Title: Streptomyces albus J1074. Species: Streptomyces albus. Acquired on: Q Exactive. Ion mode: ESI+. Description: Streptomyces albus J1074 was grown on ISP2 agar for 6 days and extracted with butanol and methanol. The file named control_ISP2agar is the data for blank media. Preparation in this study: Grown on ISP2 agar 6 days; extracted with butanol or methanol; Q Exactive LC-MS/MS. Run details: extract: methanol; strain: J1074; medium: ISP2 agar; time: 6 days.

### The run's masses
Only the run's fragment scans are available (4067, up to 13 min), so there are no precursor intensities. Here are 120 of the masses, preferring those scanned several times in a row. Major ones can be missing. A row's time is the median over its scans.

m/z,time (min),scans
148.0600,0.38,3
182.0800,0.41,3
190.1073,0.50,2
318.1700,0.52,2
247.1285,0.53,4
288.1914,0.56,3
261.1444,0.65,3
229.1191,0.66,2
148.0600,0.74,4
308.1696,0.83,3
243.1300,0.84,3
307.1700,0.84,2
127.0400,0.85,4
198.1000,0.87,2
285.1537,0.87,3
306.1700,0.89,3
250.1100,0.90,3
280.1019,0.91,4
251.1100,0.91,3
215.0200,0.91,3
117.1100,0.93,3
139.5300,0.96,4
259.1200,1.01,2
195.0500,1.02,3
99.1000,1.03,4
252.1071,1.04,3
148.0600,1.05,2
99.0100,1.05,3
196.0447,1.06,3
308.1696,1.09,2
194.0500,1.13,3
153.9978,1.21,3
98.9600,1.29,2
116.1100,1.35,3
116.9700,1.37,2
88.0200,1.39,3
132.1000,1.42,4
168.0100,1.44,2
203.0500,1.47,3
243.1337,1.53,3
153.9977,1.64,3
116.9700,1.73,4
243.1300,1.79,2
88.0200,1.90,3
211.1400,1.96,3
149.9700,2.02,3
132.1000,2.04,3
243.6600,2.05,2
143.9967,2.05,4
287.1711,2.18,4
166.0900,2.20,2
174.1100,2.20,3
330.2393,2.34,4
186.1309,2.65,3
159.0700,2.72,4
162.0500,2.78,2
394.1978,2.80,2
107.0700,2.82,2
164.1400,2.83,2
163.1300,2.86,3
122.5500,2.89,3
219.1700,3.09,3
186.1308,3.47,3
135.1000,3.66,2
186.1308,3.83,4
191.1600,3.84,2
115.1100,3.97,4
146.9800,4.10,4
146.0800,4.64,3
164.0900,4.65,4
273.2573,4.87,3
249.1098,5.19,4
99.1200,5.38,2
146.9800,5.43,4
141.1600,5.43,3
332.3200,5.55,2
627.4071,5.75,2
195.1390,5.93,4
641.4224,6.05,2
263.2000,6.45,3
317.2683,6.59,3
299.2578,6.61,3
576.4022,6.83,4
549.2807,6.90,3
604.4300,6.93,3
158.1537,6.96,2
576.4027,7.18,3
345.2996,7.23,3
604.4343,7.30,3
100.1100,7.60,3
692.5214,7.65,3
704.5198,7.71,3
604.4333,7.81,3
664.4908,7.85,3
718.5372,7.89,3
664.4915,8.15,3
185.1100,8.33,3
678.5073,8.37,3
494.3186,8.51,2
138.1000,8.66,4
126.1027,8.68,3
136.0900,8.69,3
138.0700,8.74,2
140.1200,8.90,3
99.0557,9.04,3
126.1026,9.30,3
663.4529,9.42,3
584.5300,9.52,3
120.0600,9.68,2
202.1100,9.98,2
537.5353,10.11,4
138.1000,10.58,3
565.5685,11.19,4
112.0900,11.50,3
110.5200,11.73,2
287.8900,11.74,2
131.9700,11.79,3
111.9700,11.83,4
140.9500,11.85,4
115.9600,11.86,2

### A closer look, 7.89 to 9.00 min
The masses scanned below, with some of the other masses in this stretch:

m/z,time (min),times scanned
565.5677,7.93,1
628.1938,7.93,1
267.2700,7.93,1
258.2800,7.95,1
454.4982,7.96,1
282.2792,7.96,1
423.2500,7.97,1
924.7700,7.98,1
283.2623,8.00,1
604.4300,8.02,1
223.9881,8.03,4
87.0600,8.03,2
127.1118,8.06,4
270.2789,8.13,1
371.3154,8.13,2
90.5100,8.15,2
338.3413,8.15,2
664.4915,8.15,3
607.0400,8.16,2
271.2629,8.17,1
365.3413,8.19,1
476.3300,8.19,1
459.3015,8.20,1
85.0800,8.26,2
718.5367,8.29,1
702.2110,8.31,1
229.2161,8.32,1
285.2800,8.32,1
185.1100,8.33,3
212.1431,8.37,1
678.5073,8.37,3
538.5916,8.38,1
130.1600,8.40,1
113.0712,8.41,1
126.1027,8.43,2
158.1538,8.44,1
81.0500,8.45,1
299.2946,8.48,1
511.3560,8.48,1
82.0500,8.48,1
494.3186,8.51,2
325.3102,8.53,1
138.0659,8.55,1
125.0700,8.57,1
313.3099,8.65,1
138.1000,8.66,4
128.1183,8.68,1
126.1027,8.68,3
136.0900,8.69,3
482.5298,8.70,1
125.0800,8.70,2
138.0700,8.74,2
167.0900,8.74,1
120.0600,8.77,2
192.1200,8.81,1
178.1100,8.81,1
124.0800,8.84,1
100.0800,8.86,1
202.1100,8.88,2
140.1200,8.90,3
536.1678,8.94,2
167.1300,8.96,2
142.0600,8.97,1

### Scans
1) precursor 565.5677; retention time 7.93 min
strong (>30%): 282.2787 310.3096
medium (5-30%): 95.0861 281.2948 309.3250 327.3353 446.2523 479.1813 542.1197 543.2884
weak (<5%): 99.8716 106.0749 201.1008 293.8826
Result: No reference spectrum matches. No formula scored well. Fragments with one fitting formula: 95.0861 C7H11+.

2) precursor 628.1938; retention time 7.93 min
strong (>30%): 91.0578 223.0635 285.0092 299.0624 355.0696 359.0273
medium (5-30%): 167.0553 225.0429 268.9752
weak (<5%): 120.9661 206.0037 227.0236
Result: Reads as siloxane background ion.

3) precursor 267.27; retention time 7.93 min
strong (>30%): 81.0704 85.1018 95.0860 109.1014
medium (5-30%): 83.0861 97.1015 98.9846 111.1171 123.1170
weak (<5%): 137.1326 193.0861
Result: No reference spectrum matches. No formula scored well. Fragments with one fitting formula: 109.1014 C8H13+, 95.0860 C7H11+, 85.1018 C6H13+, 83.0861 C6H11+, 81.0704 C6H9+.

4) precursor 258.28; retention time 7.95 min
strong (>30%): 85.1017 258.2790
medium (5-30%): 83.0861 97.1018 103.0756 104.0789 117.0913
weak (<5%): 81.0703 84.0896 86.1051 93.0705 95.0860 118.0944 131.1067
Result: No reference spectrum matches. No formula scored well. Fragments with one fitting formula: 85.1017 C6H13+.

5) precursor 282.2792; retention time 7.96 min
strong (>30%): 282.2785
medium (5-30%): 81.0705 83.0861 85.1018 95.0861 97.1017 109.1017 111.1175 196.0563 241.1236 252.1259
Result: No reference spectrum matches. No formula scored well. Fragments with one fitting formula: 109.1017 C8H13+, 97.1017 C7H13+, 95.0861 C7H11+, 83.0861 C6H11+, 81.0705 C6H9+.

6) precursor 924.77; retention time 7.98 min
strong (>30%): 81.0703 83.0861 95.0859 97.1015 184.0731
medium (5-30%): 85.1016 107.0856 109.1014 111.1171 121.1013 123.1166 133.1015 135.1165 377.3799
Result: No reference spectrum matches. No formula scored well. Fragments with one fitting formula: 109.1014 C8H13+, 97.1015 C7H13+, 95.0859 C7H11+, 83.0861 C6H11+, 81.0703 C6H9+.

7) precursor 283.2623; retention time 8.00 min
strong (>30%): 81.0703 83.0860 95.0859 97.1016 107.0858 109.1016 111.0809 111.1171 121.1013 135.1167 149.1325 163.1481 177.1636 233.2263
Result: [M+H]+ of C18H34O2. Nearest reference: FA 18:1; the fit is partial. Double-bond position and branching are not determined. (fatty acid)

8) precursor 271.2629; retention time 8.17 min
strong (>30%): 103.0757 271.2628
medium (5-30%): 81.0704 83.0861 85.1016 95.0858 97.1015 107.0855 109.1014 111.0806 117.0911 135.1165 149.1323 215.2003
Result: Neutral formula C17H34O2 ([M+H]+); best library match Methyl hexadecanoate, SMILES CCCCCCCCCCCCCCCC(=O)OC. The spectrum does not place double bonds or branches. Compound class: Lipids and lipid-like molecules > Fatty Acyls.

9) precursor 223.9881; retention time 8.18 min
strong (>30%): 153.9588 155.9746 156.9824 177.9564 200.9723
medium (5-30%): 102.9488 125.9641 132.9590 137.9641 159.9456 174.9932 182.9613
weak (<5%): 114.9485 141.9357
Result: Reads as inorganic or metal-containing ion.

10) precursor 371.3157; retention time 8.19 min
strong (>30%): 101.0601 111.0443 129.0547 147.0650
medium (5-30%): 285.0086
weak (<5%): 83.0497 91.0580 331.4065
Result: Neutral formula C22H42O4 ([M+H]+); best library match Di(2-ethylhexyl) adipate, SMILES O(CC(CC)CCCC)C(=O)CCCCC(=O)OCC(CC)CCCC. Belongs to Lipids and lipid-like molecules / Fatty Acyls.

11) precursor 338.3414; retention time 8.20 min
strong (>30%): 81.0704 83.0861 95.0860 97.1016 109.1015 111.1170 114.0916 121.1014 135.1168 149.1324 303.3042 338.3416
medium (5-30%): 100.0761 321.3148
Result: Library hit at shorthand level: FA 22:1 amide | C22H43NO | [M+H]+. Compound class: fatty acid amide.

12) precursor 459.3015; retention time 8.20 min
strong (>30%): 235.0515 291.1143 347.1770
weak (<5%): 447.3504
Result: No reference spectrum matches. No formula scored well.

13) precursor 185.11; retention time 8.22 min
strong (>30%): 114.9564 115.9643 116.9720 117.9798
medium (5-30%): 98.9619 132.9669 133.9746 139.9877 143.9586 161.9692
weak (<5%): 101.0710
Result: Reads as inorganic or metal-containing ion.

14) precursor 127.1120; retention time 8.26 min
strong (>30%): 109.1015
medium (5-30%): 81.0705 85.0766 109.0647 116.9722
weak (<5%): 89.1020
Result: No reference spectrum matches. No formula scored well. Fragments with one fitting formula: 109.1015 C8H13+, 85.0766 C4H9N2+, 81.0705 C6H9+.

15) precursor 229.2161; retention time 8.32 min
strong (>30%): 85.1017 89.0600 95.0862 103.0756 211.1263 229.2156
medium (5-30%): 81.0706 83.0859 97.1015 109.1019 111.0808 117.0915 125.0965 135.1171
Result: C14H28O2, [M+H]+: FA 14:0 or an isomer (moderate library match). Branching and the place of the chain on the backbone are not determined. Belongs to fatty acid.

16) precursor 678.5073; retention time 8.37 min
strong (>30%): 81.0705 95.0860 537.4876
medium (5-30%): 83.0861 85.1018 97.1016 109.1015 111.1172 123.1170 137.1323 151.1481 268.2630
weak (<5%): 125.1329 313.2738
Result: phosphatidylethanolamine; PE 31:0; C36H72NO8P; [M+H]+.

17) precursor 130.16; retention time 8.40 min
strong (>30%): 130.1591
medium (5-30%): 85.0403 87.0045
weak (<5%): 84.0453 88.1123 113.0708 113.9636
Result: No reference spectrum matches. No formula scored well. Fragments with one fitting formula: 88.1123 C5H14N+.

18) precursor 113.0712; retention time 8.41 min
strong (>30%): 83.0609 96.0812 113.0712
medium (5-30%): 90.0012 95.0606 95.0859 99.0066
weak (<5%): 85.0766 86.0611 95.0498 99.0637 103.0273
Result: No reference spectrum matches. No formula scored well. Fragments with one fitting formula: 95.0606 C5H7N2+, 86.0611 C4H8NO+, 85.0766 C4H9N2+, 83.0609 C4H7N2+.

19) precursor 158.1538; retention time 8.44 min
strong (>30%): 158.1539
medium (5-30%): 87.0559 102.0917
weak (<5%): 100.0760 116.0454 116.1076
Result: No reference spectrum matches. No formula scored well. Fragments with one fitting formula: 102.0917 C5H12NO+.

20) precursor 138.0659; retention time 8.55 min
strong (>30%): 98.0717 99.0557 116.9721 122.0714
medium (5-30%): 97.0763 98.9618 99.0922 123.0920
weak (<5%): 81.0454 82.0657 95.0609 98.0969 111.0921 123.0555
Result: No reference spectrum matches. No formula scored well. Fragments with one fitting formula: 122.0714 C6H8N3+, 99.0557 C4H7N2O+.

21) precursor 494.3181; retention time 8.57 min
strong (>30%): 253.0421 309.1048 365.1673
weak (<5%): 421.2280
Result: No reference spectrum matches. No formula scored well.

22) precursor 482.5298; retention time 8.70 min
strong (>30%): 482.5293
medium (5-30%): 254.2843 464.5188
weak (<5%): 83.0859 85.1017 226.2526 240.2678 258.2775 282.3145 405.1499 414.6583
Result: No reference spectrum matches. No formula scored well. Fragments with one fitting formula: 85.1017 C6H13+.

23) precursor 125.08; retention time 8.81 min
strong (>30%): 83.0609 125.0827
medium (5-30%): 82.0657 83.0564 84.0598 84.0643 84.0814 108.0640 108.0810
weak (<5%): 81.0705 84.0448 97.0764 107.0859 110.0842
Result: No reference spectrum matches. No formula scored well.

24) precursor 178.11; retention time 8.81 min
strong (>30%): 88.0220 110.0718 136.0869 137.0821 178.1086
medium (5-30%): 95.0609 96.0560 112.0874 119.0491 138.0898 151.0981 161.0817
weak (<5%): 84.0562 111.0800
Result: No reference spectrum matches. No formula scored well. Fragments with one fitting formula: 136.0869 C7H10N3+, 95.0609 C5H7N2+.

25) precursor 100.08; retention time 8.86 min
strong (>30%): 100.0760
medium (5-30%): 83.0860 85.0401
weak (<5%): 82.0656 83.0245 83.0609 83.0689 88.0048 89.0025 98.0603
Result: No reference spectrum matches. No formula scored well.

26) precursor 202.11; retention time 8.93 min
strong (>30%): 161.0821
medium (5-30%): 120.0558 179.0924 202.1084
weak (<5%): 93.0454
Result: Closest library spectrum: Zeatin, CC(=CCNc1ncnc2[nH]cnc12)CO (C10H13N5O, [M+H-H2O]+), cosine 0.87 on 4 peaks; too weak to name it. No formula scored well.

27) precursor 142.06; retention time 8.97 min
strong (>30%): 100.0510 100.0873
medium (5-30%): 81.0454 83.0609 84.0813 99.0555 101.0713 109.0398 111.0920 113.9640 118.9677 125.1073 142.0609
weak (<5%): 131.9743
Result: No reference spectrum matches. No formula scored well. Fragments with one fitting formula: 109.0398 C5H5N2O+, 99.0555 C4H7N2O+, 83.0609 C4H7N2+, 81.0454 C4H5N2+.

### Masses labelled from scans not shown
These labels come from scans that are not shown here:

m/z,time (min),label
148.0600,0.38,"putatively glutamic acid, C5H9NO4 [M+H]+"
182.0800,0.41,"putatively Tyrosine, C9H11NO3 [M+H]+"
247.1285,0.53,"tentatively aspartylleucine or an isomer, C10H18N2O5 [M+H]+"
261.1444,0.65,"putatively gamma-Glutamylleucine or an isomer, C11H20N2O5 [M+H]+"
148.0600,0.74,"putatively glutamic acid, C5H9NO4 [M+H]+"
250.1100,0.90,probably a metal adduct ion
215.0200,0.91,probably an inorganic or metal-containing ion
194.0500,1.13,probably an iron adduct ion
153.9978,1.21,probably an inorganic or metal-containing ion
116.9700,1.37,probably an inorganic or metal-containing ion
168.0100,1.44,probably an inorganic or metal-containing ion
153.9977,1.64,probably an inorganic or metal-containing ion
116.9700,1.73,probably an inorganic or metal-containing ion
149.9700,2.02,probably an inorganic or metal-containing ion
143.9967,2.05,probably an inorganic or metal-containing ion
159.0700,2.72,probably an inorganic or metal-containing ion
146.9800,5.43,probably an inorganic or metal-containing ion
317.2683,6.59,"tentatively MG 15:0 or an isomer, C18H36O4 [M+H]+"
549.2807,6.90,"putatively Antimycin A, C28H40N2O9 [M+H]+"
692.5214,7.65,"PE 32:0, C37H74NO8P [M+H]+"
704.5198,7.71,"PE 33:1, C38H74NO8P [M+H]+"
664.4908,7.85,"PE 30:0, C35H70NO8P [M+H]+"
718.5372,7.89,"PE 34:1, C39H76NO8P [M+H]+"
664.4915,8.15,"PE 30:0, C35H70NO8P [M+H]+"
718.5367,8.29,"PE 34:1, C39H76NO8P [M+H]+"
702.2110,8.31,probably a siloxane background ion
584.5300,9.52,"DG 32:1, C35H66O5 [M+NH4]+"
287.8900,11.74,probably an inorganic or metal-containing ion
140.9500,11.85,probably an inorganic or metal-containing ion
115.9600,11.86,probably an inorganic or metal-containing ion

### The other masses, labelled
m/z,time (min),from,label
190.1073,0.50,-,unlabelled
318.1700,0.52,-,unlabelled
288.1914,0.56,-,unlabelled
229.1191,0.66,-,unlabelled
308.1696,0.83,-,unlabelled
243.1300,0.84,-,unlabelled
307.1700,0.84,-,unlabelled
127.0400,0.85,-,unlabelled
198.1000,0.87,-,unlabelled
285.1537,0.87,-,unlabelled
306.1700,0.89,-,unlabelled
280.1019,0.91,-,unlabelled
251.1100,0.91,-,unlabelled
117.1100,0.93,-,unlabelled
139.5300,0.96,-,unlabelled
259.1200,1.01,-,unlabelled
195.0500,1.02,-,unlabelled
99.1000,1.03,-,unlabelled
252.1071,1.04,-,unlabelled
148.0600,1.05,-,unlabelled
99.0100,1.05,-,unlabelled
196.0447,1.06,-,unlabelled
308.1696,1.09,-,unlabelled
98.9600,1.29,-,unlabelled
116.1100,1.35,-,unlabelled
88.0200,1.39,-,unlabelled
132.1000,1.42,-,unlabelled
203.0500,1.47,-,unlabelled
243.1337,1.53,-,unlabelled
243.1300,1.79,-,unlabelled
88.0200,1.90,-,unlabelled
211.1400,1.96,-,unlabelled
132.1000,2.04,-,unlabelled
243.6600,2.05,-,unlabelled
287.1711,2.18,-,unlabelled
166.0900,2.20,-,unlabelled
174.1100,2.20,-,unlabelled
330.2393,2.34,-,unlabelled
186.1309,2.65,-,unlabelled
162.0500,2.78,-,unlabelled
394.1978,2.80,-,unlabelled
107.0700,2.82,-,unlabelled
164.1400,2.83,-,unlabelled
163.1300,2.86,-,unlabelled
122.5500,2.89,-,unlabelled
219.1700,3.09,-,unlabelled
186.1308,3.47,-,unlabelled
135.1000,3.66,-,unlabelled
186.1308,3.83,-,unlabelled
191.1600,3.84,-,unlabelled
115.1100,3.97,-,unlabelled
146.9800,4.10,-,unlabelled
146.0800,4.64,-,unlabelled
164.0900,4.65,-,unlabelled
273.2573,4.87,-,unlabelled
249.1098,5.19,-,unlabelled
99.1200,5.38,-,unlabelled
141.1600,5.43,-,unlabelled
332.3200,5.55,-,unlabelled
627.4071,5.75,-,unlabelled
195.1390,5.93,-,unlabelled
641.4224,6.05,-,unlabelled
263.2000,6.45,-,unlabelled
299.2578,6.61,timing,probably [M+H-H2O]+ of the molecule that gives 317.2683 (tentatively MG 15:0 or an isomer)
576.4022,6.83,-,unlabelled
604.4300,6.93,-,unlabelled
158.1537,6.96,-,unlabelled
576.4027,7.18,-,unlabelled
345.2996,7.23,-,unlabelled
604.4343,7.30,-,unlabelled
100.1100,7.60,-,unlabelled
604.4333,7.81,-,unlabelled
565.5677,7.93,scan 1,unlabelled
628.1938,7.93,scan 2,probably a siloxane background ion
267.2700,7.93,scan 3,unlabelled
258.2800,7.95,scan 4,unlabelled
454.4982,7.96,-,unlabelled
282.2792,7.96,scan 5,unlabelled
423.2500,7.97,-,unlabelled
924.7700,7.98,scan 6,unlabelled
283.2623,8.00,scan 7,"tentatively FA 18:1 or an isomer, C18H34O2 [M+H]+"
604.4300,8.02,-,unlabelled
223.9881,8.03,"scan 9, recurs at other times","probably an inorganic or metal-containing ion (perhaps background, or a peak's tail)"
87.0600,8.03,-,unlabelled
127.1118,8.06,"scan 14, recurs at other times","unlabelled (perhaps background, or a peak's tail)"
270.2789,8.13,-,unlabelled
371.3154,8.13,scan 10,"putatively Di(2-ethylhexyl) adipate, C22H42O4 [M+H]+, usually a lab contaminant"
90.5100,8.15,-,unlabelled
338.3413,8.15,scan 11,"putatively FA 22:1 amide, C22H43NO [M+H]+, usually a lab contaminant"
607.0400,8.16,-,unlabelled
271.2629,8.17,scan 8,"putatively Methyl hexadecanoate or an isomer, C17H34O2 [M+H]+"
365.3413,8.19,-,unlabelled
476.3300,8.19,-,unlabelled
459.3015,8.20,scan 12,unlabelled
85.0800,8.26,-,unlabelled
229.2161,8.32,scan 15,"tentatively FA 14:0 or an isomer, C14H28O2 [M+H]+"
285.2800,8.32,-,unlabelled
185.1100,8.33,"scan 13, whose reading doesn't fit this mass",unlabelled
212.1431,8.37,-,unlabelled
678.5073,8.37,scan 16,"PE 31:0, C36H72NO8P [M+H]+"
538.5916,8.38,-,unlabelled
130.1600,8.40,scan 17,unlabelled
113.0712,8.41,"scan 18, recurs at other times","unlabelled (perhaps background, or a peak's tail)"
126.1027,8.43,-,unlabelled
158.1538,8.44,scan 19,unlabelled
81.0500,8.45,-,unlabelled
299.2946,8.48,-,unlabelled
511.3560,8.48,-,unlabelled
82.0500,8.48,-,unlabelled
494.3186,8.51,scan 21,unlabelled
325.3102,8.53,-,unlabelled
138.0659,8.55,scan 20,unlabelled
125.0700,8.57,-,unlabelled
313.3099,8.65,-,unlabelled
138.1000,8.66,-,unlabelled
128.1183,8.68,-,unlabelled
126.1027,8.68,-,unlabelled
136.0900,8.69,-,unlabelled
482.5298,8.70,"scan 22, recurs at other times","unlabelled (perhaps background, or a peak's tail)"
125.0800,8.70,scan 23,unlabelled
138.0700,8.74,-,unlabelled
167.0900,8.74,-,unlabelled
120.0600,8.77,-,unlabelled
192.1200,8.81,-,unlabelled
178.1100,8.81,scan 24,unlabelled
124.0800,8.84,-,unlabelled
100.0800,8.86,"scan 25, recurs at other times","unlabelled (perhaps background, or a peak's tail)"
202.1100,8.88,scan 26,unlabelled
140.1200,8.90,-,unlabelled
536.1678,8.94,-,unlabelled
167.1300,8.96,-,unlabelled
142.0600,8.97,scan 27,unlabelled
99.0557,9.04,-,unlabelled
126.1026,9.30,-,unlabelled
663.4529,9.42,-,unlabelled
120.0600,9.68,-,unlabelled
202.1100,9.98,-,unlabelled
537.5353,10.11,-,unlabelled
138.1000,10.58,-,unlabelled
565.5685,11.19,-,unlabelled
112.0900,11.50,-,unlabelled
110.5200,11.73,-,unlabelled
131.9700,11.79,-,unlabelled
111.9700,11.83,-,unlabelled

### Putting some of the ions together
- At 6.59 min, 2 masses probably come from one molecule, tentatively MG 15:0 or an isomer (C18H36O4): 317.2683 [M+H]+ and 299.2578 [M+H-H2O]+.